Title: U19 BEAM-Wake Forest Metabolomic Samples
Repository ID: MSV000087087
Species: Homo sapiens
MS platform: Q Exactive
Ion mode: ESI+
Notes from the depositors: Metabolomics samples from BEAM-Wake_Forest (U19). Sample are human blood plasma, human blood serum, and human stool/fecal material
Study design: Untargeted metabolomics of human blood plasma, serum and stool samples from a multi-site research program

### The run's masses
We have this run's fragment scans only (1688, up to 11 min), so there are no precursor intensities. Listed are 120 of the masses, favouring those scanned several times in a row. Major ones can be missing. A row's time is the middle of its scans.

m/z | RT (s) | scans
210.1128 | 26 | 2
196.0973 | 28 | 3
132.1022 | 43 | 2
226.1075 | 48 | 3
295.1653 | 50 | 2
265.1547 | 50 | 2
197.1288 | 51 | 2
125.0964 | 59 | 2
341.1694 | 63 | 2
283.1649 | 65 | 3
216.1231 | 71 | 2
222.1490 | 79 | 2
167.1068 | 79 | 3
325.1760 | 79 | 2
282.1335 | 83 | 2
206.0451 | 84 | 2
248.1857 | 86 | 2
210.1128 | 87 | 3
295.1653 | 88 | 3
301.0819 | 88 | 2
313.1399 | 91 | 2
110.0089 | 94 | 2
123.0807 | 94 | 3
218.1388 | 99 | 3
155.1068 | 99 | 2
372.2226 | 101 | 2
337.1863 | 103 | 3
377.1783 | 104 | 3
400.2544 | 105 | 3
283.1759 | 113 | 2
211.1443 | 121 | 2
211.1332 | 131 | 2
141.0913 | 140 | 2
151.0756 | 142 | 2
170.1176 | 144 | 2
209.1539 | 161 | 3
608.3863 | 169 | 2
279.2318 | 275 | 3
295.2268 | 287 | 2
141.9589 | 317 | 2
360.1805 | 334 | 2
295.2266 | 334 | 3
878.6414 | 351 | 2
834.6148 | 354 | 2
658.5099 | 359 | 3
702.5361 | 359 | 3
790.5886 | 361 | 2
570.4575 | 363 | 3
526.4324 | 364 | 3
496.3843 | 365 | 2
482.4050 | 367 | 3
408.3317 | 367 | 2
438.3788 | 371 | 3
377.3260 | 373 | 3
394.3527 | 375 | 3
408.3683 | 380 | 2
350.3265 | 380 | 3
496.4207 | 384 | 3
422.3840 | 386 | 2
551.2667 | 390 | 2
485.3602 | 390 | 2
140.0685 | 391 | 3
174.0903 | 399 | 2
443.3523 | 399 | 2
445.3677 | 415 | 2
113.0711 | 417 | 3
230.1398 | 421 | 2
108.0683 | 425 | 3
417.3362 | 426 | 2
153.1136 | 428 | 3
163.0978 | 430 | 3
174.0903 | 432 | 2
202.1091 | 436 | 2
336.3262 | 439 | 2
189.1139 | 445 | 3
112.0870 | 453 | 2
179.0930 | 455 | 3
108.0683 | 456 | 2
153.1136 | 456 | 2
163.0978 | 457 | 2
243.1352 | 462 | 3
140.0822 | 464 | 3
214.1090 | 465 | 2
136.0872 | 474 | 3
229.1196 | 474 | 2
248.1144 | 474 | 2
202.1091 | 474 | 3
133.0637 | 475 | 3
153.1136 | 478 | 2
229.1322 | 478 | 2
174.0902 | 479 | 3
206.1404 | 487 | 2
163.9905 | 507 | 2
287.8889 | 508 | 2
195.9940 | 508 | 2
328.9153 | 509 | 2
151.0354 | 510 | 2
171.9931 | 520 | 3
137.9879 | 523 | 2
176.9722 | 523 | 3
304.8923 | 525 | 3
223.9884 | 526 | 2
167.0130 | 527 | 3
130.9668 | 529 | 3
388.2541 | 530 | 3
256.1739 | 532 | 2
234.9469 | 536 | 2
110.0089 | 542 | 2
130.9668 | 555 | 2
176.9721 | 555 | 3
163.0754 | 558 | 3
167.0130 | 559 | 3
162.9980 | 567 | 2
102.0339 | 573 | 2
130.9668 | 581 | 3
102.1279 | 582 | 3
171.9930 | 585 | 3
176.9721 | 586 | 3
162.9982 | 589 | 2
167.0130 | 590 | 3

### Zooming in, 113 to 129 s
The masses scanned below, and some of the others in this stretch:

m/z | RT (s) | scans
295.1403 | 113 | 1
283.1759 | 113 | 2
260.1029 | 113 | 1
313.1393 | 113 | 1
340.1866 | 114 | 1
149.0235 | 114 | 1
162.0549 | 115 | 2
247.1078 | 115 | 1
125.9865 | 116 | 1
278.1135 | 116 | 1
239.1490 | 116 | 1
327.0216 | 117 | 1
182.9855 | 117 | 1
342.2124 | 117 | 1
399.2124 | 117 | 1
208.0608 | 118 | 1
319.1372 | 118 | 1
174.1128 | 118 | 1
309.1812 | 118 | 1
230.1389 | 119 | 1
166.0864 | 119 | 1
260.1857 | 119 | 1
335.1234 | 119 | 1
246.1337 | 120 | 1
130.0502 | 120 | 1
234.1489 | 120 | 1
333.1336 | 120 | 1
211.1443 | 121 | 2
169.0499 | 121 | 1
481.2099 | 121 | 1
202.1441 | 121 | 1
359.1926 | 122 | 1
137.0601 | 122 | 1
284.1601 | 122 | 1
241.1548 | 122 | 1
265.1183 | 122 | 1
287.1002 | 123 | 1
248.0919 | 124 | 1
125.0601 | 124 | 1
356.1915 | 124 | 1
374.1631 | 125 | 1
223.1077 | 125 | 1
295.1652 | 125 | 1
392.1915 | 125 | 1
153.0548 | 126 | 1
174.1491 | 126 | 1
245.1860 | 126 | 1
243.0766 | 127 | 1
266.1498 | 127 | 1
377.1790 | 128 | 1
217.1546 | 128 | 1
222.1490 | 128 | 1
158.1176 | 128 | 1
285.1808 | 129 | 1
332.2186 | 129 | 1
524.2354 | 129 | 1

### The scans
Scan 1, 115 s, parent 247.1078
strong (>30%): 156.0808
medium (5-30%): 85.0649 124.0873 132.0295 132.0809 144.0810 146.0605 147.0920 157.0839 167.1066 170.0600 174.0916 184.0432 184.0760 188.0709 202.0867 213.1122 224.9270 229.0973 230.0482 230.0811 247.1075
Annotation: Likely formula C13H14N2O3 ([M+H]+, ion C13H15N2O3+). (p = 0.88).
Structure candidates for C13H14N2O3 [M+H]+, most likely first:
  O=C(O)C1Cc2c([nH]c3ccccc23)C(CO)N1, p=28%
  N-Acetyltryptophan, CC(=O)NC(Cc1c[nH]c2ccccc12)C(=O)O, p=4%
  none of these, p=68%
Peak formulas, by exact mass:
  m/z 247.1075 C13H15N2O3+ precursor
  m/z 230.0811 C13H12NO3+ (NH3 lost)
  m/z 229.0973 C13H13N2O2+ (H2O lost)
  m/z 202.0867 C12H12NO2+ (CH3NO lost)
  m/z 188.0709 C11H10NO2+ (C2H5NO lost)
  m/z 184.0760 C12H10NO+ (CH5NO2 lost)
  m/z 174.0916 C11H12NO+ (C2H3NO2 lost)
  m/z 170.0600 C11H8NO+ (C2H7NO2 lost)
  m/z 156.0808 C11H10N+ (C2H5NO3 lost)
  m/z 147.0920 C9H11N2+
  m/z 146.0605 C9H8NO+
  m/z 144.0810 C10H10N+
  m/z 132.0809 C9H10N+
  m/z 85.0649 C5H9O+

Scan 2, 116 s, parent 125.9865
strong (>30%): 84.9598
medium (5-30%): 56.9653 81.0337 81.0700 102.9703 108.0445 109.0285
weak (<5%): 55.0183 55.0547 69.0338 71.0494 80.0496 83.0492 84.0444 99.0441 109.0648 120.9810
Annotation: Probably not a sample metabolite as such: calcium adduct ion, CaC3H4NO2+. (p = 0.65)

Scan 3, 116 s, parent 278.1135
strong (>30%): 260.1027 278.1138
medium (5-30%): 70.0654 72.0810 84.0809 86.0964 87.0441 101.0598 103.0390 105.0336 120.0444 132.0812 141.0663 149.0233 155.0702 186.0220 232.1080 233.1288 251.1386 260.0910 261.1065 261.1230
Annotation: Likely formula C13H15N3O4 ([M+H]+, ion C13H16N3O4+). (p = 0.80).
Peak formulas, by exact mass:
  m/z 278.1138 C13H16N3O4+ precursor
  m/z 260.1027 C13H14N3O3+ (H2O lost)
  m/z 232.1080 C12H14N3O2+ (CH2O2 lost)
  m/z 155.0702 C8H11O3+
  m/z 149.0233 C8H5O3+
  m/z 141.0663 C6H9N2O2+
  m/z 132.0812 C9H10N+
  m/z 120.0444 C7H6NO+
  m/z 105.0336 C7H5O+
  m/z 103.0390 C4H7O3+
  m/z 101.0598 C5H9O2+
  m/z 87.0441 C4H7O2+
  m/z 86.0964 C5H12N+
  m/z 84.0809 C5H10N+
  m/z 72.0810 C4H10N+
  m/z 70.0654 C4H8N+

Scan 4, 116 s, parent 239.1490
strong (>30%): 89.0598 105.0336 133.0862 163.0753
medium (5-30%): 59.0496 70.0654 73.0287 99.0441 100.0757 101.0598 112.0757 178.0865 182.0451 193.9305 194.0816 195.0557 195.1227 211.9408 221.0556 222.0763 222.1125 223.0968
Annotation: Fragments with one fitting formula: 133.0862 C6H13O3+, 112.0757 C6H10NO+, 100.0757 C5H10NO+, 89.0598 C4H9O2+, 70.0654 C4H8N+, 59.0496 C3H7O+. Commonly read as 133.0862 (polyethylene glycol unit), 89.0598 (polyethylene glycol unit), 70.0654 (proline immonium), though other structures fit.

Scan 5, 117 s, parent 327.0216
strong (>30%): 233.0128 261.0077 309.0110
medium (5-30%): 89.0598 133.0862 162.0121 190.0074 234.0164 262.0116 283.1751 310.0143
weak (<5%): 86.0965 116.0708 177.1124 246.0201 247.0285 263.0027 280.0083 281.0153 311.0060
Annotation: Tentatively Hirudonucleodisulfide b, CSc1c(C(O)CO)sc2nc3[nH]c(=O)[nH]c(=O)c3nc12 (C11H10N4O4S2, [M+H]+). (p = 0.60). Likely class: Pteridines and derivatives.
Structure candidates for C11H10N4O4S2 [M+H]+, most likely first:
  Hirudonucleodisulfide b, CSc1c(C(O)CO)sc2nc3[nH]c(=O)[nH]c(=O)c3nc12, p=60%
  none of these, p=40%
Peak formulas, by exact mass:
  m/z 309.0110 C11H9N4O3S2+ (H2O lost)
  m/z 233.0128 C9H5N4O2S+ (C2H6O2S lost)
  m/z 162.0121 C7H4N3S+

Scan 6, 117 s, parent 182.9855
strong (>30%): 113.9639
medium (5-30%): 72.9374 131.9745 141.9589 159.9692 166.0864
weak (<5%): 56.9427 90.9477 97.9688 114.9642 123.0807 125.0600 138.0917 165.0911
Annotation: Reads as inorganic or metal-containing ion. (p = 0.80)

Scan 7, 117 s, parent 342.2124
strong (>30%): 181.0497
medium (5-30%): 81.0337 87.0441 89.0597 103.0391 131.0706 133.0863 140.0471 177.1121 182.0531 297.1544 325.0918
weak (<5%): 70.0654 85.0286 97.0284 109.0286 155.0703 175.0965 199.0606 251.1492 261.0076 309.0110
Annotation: Best ion formula, uncertain: C14H32NO8+. (p = 0.67).
Peak formulas, by exact mass:
  m/z 297.1544 C12H25O8+ (C2H7N lost)
  m/z 251.1492 C11H23O6+ (C3H9NO2 lost)
  m/z 181.0497 C9H9O4+
  m/z 177.1121 C8H17O4+
  m/z 175.0965 C8H15O4+
  m/z 155.0703 C8H11O3+
  m/z 133.0863 C6H13O3+
  m/z 131.0706 C6H11O3+
  m/z 109.0286 C6H5O2+
  m/z 103.0391 C4H7O3+
  m/z 89.0597 C4H9O2+
  m/z 87.0441 C4H7O2+
  m/z 85.0286 C4H5O2+
  m/z 81.0337 C5H5O+

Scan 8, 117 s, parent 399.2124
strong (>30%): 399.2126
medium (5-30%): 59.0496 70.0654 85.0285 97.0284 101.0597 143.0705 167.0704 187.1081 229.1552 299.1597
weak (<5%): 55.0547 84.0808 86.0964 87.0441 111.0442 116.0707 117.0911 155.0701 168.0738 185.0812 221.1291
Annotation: Ranked ion formulas (unconfirmed): C19H31N2O7+, score 0.77. Under C19H31N2O7+: assigned product ions: 299.1597 C14H23N2O5+, 229.1552 C11H21N2O3+, 221.1291 C12H17N2O2+, 187.1081 C8H15N2O3+, 185.0812 C9H13O4+, 167.0704 C9H11O3+, 155.0701 C8H11O3+, 143.0705 C7H11O3+, 117.0911 C6H13O2+, 116.0707 C5H10NO2+, 111.0442 C6H7O2+, 101.0597 C5H9O2+, 97.0284 C5H5O2+, 87.0441 C4H7O2+, 86.0964 C5H12N+, 85.0285 C4H5O2+, 84.0808 C5H10N+, 70.0654 C4H8N+, 59.0496 C3H7O+, 55.0547 C4H7+.

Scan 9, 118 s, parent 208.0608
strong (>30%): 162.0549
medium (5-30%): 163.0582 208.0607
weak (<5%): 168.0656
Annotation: Likely formula C10H9NO4 ([M+H]+, ion C10H10NO4+). (p = 0.91).
Peak formulas, by exact mass:
  m/z 208.0607 C10H10NO4+ precursor
  m/z 162.0549 C9H8NO2+ (CH2O2 lost)

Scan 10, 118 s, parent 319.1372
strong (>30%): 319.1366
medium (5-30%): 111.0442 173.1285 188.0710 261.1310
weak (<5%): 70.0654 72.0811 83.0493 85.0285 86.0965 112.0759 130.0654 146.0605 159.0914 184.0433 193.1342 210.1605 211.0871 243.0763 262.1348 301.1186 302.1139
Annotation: Fragments with one fitting formula: 173.1285 C8H17N2O2+, 159.0914 C10H11N2+, 130.0654 C9H8N+, 112.0759 C6H10NO+, 111.0442 C6H7O2+, 86.0965 C5H12N+, 85.0285 C4H5O2+, 83.0493 C5H7O+, 72.0811 C4H10N+, 70.0654 C4H8N+. Commonly read as 130.0654 (indole methylene), though other structures fit.

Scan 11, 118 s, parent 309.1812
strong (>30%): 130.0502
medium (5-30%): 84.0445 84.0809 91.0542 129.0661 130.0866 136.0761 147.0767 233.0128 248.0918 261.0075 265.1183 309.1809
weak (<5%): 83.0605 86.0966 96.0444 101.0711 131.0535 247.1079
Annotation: Likely formula C16H24N2O4 ([M+H]+, ion C16H25N2O4+). (p = 0.79). Likely class: Carboxylic acids and derivatives.
Peak formulas, by exact mass:
  m/z 309.1809 C16H25N2O4+ precursor
  m/z 265.1183 C13H17N2O4+ (C3H8 lost)
  m/z 147.0767 C5H11N2O3+
  m/z 136.0761 C8H10NO+
  m/z 130.0866 C6H12NO2+
  m/z 130.0502 C5H8NO3+
  m/z 129.0661 C5H9N2O2+
  m/z 91.0542 C7H7+
  m/z 84.0809 C5H10N+
  m/z 84.0445 C4H6NO+

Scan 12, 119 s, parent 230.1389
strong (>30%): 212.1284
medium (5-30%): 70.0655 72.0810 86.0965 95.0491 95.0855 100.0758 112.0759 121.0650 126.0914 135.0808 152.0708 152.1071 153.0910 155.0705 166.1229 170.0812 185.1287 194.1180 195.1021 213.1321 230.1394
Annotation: The ion is C11H20NO4+. This scan alone may not settle the call. (p = 0.93).
Peak formulas, by exact mass:
  m/z 230.1394 C11H20NO4+ precursor
  m/z 212.1284 C11H18NO3+ (H2O lost)
  m/z 195.1021 C11H15O3+ (H2O + NH3 lost)
  m/z 194.1180 C11H16NO2+ (2 H2O lost)
  m/z 170.0812 C8H12NO3+ (C3H8O lost)
  m/z 166.1229 C10H16NO+ (CH2O2 + H2O lost)
  m/z 155.0705 C8H11O3+ (C3H9NO lost)
  m/z 153.0910 C9H13O2+ (C2H7NO2 lost)
  m/z 152.1071 C9H14NO+ (C2H6O3 lost)
  m/z 152.0708 C8H10NO2+
  m/z 135.0808 C9H11O+
  m/z 126.0914 C7H12NO+
  m/z 121.0650 C8H9O+
  m/z 112.0759 C6H10NO+
  m/z 100.0758 C5H10NO+
  m/z 95.0855 C7H11+
  m/z 95.0491 C6H7O+
  m/z 86.0965 C5H12N+
  m/z 72.0810 C4H10N+
  m/z 70.0655 C4H8N+

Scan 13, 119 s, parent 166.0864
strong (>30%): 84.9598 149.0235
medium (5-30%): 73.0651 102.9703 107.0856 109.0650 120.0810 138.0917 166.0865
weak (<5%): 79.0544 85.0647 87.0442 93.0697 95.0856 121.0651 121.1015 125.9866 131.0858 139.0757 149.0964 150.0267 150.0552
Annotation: The ion is C9H12NO2+. This scan alone may not settle the call. Much of the strong signal is not assigned to this ion.

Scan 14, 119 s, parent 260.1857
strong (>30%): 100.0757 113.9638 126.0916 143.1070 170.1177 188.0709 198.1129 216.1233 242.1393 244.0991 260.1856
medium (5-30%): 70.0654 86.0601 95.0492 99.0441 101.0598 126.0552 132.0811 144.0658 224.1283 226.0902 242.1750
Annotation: Best ion formula, uncertain: C13H26NO4+. (p = 0.78).
Peak formulas, by exact mass:
  m/z 260.1856 C13H26NO4+ precursor
  m/z 242.1750 C13H24NO3+ (H2O lost)
  m/z 216.1233 C10H18NO4+ (C3H8 lost)
  m/z 198.1129 C10H16NO3+
  m/z 170.1177 C9H16NO2+ (C4H10O2 lost)
  m/z 144.0658 C6H10NO3+
  m/z 143.1070 C8H15O2+
  m/z 132.0811 C9H10N+
  m/z 126.0916 C7H12NO+
  m/z 126.0552 C6H8NO2+
  m/z 101.0598 C5H9O2+
  m/z 100.0757 C5H10NO+
  m/z 99.0441 C5H7O2+
  m/z 95.0492 C6H7O+
  m/z 86.0601 C4H8NO+
  m/z 70.0654 C4H8N+

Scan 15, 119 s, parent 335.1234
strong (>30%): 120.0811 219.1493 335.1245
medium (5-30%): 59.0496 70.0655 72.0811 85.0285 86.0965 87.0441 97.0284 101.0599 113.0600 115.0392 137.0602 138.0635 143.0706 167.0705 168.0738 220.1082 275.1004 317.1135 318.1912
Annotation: Best ion formula, uncertain: C16H19N2O6+. (p = 0.53).
Peak formulas, by exact mass:
  m/z 335.1245 C16H19N2O6+ precursor
  m/z 317.1135 C16H17N2O5+ (H2O lost)
  m/z 219.1493 C13H19N2O+
  m/z 167.0705 C9H11O3+
  m/z 143.0706 C7H11O3+
  m/z 137.0602 C8H9O2+
  m/z 120.0811 C8H10N+
  m/z 115.0392 C5H7O3+
  m/z 113.0600 C6H9O2+
  m/z 101.0599 C5H9O2+
  m/z 97.0284 C5H5O2+
  m/z 87.0441 C4H7O2+
  m/z 86.0965 C5H12N+
  m/z 85.0285 C4H5O2+
  m/z 72.0811 C4H10N+
  m/z 70.0655 C4H8N+
  m/z 59.0496 C3H7O+

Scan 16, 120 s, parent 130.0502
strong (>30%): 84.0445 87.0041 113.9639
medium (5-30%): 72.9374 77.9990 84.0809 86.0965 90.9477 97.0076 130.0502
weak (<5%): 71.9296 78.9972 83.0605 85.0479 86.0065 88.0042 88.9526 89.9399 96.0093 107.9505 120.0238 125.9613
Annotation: The ion is C5H8NO3+. May be an in-source fragment. Much of the strong signal is not assigned to this ion.

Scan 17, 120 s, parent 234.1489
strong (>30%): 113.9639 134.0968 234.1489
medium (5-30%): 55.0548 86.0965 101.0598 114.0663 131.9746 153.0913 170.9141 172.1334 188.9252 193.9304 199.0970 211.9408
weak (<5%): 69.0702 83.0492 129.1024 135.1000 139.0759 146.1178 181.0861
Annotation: Best ion formula, uncertain: C14H20NO2+.

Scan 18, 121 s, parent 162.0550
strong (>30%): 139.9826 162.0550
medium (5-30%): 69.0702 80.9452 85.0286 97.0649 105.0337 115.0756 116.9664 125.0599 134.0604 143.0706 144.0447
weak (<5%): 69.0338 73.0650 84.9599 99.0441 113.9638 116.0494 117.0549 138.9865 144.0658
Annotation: Best ion formula, uncertain: C9H8NO2+.

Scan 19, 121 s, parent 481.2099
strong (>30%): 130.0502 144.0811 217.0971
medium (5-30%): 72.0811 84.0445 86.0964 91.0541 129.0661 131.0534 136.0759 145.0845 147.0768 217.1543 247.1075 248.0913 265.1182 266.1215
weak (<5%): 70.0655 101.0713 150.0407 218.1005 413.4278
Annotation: Fragments with one fitting formula: 147.0768 C5H11N2O3+, 144.0811 C10H10N+, 136.0759 C8H10NO+, 130.0502 C5H8NO3+, 129.0661 C5H9N2O2+, 91.0541 C7H7+, 86.0964 C5H12N+, 84.0445 C4H6NO+, 72.0811 C4H10N+. Commonly read as 136.0759 (tyrosine immonium), though other structures fit.

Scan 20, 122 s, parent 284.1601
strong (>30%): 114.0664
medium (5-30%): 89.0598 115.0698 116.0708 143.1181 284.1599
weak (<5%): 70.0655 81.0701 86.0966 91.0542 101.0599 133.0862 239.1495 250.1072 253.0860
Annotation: Fragments with one fitting formula: 143.1181 C7H15N2O+, 116.0708 C5H10NO2+, 114.0664 C4H8N3O+, 89.0598 C4H9O2+. Ranked ion formulas (unconfirmed): C13H22N3O4+, score 0.23.

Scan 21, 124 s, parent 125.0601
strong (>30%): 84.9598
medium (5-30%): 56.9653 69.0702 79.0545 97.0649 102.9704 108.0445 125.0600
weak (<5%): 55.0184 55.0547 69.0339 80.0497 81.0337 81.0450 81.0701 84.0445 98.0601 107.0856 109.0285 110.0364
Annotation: Best ion formula, uncertain: C7H9O2+. This scan alone may not settle the call. Much of the strong signal is not assigned to this ion.

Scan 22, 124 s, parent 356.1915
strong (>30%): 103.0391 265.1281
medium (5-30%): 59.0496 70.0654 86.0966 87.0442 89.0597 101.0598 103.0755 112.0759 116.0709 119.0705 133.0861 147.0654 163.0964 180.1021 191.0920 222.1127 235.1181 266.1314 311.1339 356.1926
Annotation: The ion is C14H30NO9+. (p = 0.95). Likely class: Carboxylic acids and derivatives.
Peak formulas, by exact mass:
  m/z 356.1926 C14H30NO9+ precursor
  m/z 311.1339 C12H23O9+ (C2H7N lost)
  m/z 265.1281 C11H21O7+ (C3H9NO2 lost)
  m/z 235.1181 C10H19O6+
  m/z 222.1127 C12H16NO3+
  m/z 191.0920 C8H15O5+
  m/z 180.1021 C10H14NO2+
  m/z 163.0964 C7H15O4+
  m/z 147.0654 C6H11O4+
  m/z 133.0861 C6H13O3+
  m/z 119.0705 C5H11O3+
  m/z 103.0755 C5H11O2+
  m/z 103.0391 C4H7O3+
  m/z 101.0598 C5H9O2+
  m/z 89.0597 C4H9O2+
  m/z 87.0442 C4H7O2+
  m/z 59.0496 C3H7O+

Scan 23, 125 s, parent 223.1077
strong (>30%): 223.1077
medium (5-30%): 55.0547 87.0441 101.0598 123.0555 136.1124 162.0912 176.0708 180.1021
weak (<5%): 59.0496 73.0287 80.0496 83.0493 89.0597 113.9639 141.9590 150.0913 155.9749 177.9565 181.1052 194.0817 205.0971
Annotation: The ion is C11H15N2O3+. (p = 0.95).
Peak formulas, by exact mass:
  m/z 223.1077 C11H15N2O3+ precursor
  m/z 205.0971 C11H13N2O2+ (H2O lost)
  m/z 194.0817 C10H12NO3+ (CH3N lost)
  m/z 180.1021 C10H14NO2+ (HNCO lost)
  m/z 176.0708 C10H10NO2+ (CH5NO lost)
  m/z 162.0912 C10H12NO+ (CH3NO2 lost)
  m/z 150.0913 C9H12NO+ (C2H3NO2 lost)
  m/z 136.1124 C9H14N+ (C2HNO3 lost)
  m/z 123.0555 C6H7N2O+
  m/z 101.0598 C5H9O2+
  m/z 87.0441 C4H7O2+
  m/z 83.0493 C5H7O+
  m/z 80.0496 C5H6N+
  m/z 73.0287 C3H5O2+
  m/z 59.0496 C3H7O+
  m/z 55.0547 C4H7+

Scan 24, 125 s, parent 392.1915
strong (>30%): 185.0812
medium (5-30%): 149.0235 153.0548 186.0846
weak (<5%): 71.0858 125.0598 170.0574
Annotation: Likely formula C17H26O9 ([M+NH4]+, ion C17H30NO9+). (p = 0.82).
Peak formulas, by exact mass:
  m/z 185.0812 C9H13O4+
  m/z 153.0548 C8H9O3+
  m/z 149.0235 C8H5O3+

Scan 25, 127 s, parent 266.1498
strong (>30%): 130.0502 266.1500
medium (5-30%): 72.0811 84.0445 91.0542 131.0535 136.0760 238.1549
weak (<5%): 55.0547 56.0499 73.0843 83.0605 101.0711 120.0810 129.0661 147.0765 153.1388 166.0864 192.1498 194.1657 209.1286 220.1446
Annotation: Best ion formula, uncertain: C13H20N3O3+. (p = 0.65).
Peak formulas, by exact mass:
  m/z 266.1500 C13H20N3O3+ precursor
  m/z 238.1549 C12H20N3O2+ (CO lost)
  m/z 220.1446 C12H18N3O+ (CH2O2 lost)
  m/z 209.1286 C11H17N2O2+ (C2H3NO lost)
  m/z 194.1657 C11H20N3+ (C2O3 lost)
  m/z 192.1498 C11H18N3+ (C2H2O3 lost)
  m/z 166.0864 C9H12NO2+
  m/z 153.1388 C9H17N2+
  m/z 147.0765 C5H11N2O3+
  m/z 136.0760 C8H10NO+
  m/z 130.0502 C5H8NO3+
  m/z 129.0661 C5H9N2O2+
  m/z 120.0810 C8H10N+
  m/z 101.0711 C4H9N2O+
  m/z 91.0542 C7H7+
  m/z 84.0445 C4H6NO+
  m/z 83.0605 C4H7N2+
  m/z 72.0811 C4H10N+
  m/z 56.0499 C3H6N+
  m/z 55.0547 C4H7+

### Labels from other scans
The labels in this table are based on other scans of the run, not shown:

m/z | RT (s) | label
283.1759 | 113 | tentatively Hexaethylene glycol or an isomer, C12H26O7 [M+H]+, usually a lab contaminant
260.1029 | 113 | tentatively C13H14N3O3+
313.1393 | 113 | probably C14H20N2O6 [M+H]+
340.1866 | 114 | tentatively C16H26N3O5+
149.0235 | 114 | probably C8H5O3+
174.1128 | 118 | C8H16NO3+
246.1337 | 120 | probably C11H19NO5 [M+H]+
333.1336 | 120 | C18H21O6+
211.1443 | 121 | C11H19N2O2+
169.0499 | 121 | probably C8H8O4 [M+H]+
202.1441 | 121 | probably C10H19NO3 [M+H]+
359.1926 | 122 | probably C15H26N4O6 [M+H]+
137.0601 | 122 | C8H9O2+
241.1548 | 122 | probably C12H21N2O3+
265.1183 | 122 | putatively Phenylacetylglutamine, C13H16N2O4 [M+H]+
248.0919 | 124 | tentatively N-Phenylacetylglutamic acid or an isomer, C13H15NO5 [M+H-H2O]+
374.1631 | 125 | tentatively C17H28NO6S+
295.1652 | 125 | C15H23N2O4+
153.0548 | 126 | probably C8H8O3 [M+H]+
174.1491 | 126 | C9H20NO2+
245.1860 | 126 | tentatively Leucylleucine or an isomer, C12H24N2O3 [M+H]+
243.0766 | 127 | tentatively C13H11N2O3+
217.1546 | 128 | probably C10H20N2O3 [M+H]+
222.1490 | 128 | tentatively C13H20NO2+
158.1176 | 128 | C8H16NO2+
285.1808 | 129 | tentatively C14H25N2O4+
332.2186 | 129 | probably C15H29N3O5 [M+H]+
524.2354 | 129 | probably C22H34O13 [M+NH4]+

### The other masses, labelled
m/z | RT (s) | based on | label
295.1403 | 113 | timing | probably [M+NH4]+ of the molecule that gives 278.1135 (C13H15N3O4)
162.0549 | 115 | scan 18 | tentatively C9H8NO2+
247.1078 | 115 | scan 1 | probably C13H14N2O3 [M+H]+
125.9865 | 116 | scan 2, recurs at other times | probably a calcium adduct ion (perhaps background, or a peak's tail)
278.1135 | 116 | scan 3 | probably C13H15N3O4 [M+H]+
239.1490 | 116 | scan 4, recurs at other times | unassigned (perhaps background, or a peak's tail)
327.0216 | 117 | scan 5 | tentatively Hirudonucleodisulfide b, C11H10N4O4S2 [M+H]+
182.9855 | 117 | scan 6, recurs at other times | probably an inorganic or metal-containing ion (perhaps background, or a peak's tail)
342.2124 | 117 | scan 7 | tentatively C14H32NO8+
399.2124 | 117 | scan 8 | unassigned
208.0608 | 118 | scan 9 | probably C10H9NO4 [M+H]+
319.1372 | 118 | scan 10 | unassigned
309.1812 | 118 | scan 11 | probably C16H24N2O4 [M+H]+
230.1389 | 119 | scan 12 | probably C11H20NO4+
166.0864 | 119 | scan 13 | probably C9H12NO2+ (the spectrum may be mixed)
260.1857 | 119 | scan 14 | tentatively C13H26NO4+
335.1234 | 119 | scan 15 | tentatively C16H19N2O6+
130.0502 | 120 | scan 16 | probably C5H8NO3+ (the spectrum may be mixed)
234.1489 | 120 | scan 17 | tentatively C14H20NO2+
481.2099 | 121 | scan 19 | unassigned
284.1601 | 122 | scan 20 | unassigned
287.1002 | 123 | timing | probably [M+Na]+ of the molecule that gives 265.1183 (putatively Phenylacetylglutamine)
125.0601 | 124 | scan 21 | tentatively C7H9O2+ (the spectrum may be mixed)
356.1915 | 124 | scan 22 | C14H30NO9+
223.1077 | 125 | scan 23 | C11H15N2O3+
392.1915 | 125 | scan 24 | probably C17H26O9 [M+NH4]+
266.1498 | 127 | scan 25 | tentatively C13H20N3O3+
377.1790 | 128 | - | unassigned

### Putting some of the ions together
- At 116 s, 2 masses probably come from one molecule, C13H15N3O4: 278.1135 [M+H]+ and 295.1403 [M+NH4]+.
- At 122 s, 2 masses probably come from one molecule, putatively Phenylacetylglutamine (C13H16N2O4): 265.1183 [M+H]+ and 287.1002 [M+Na]+.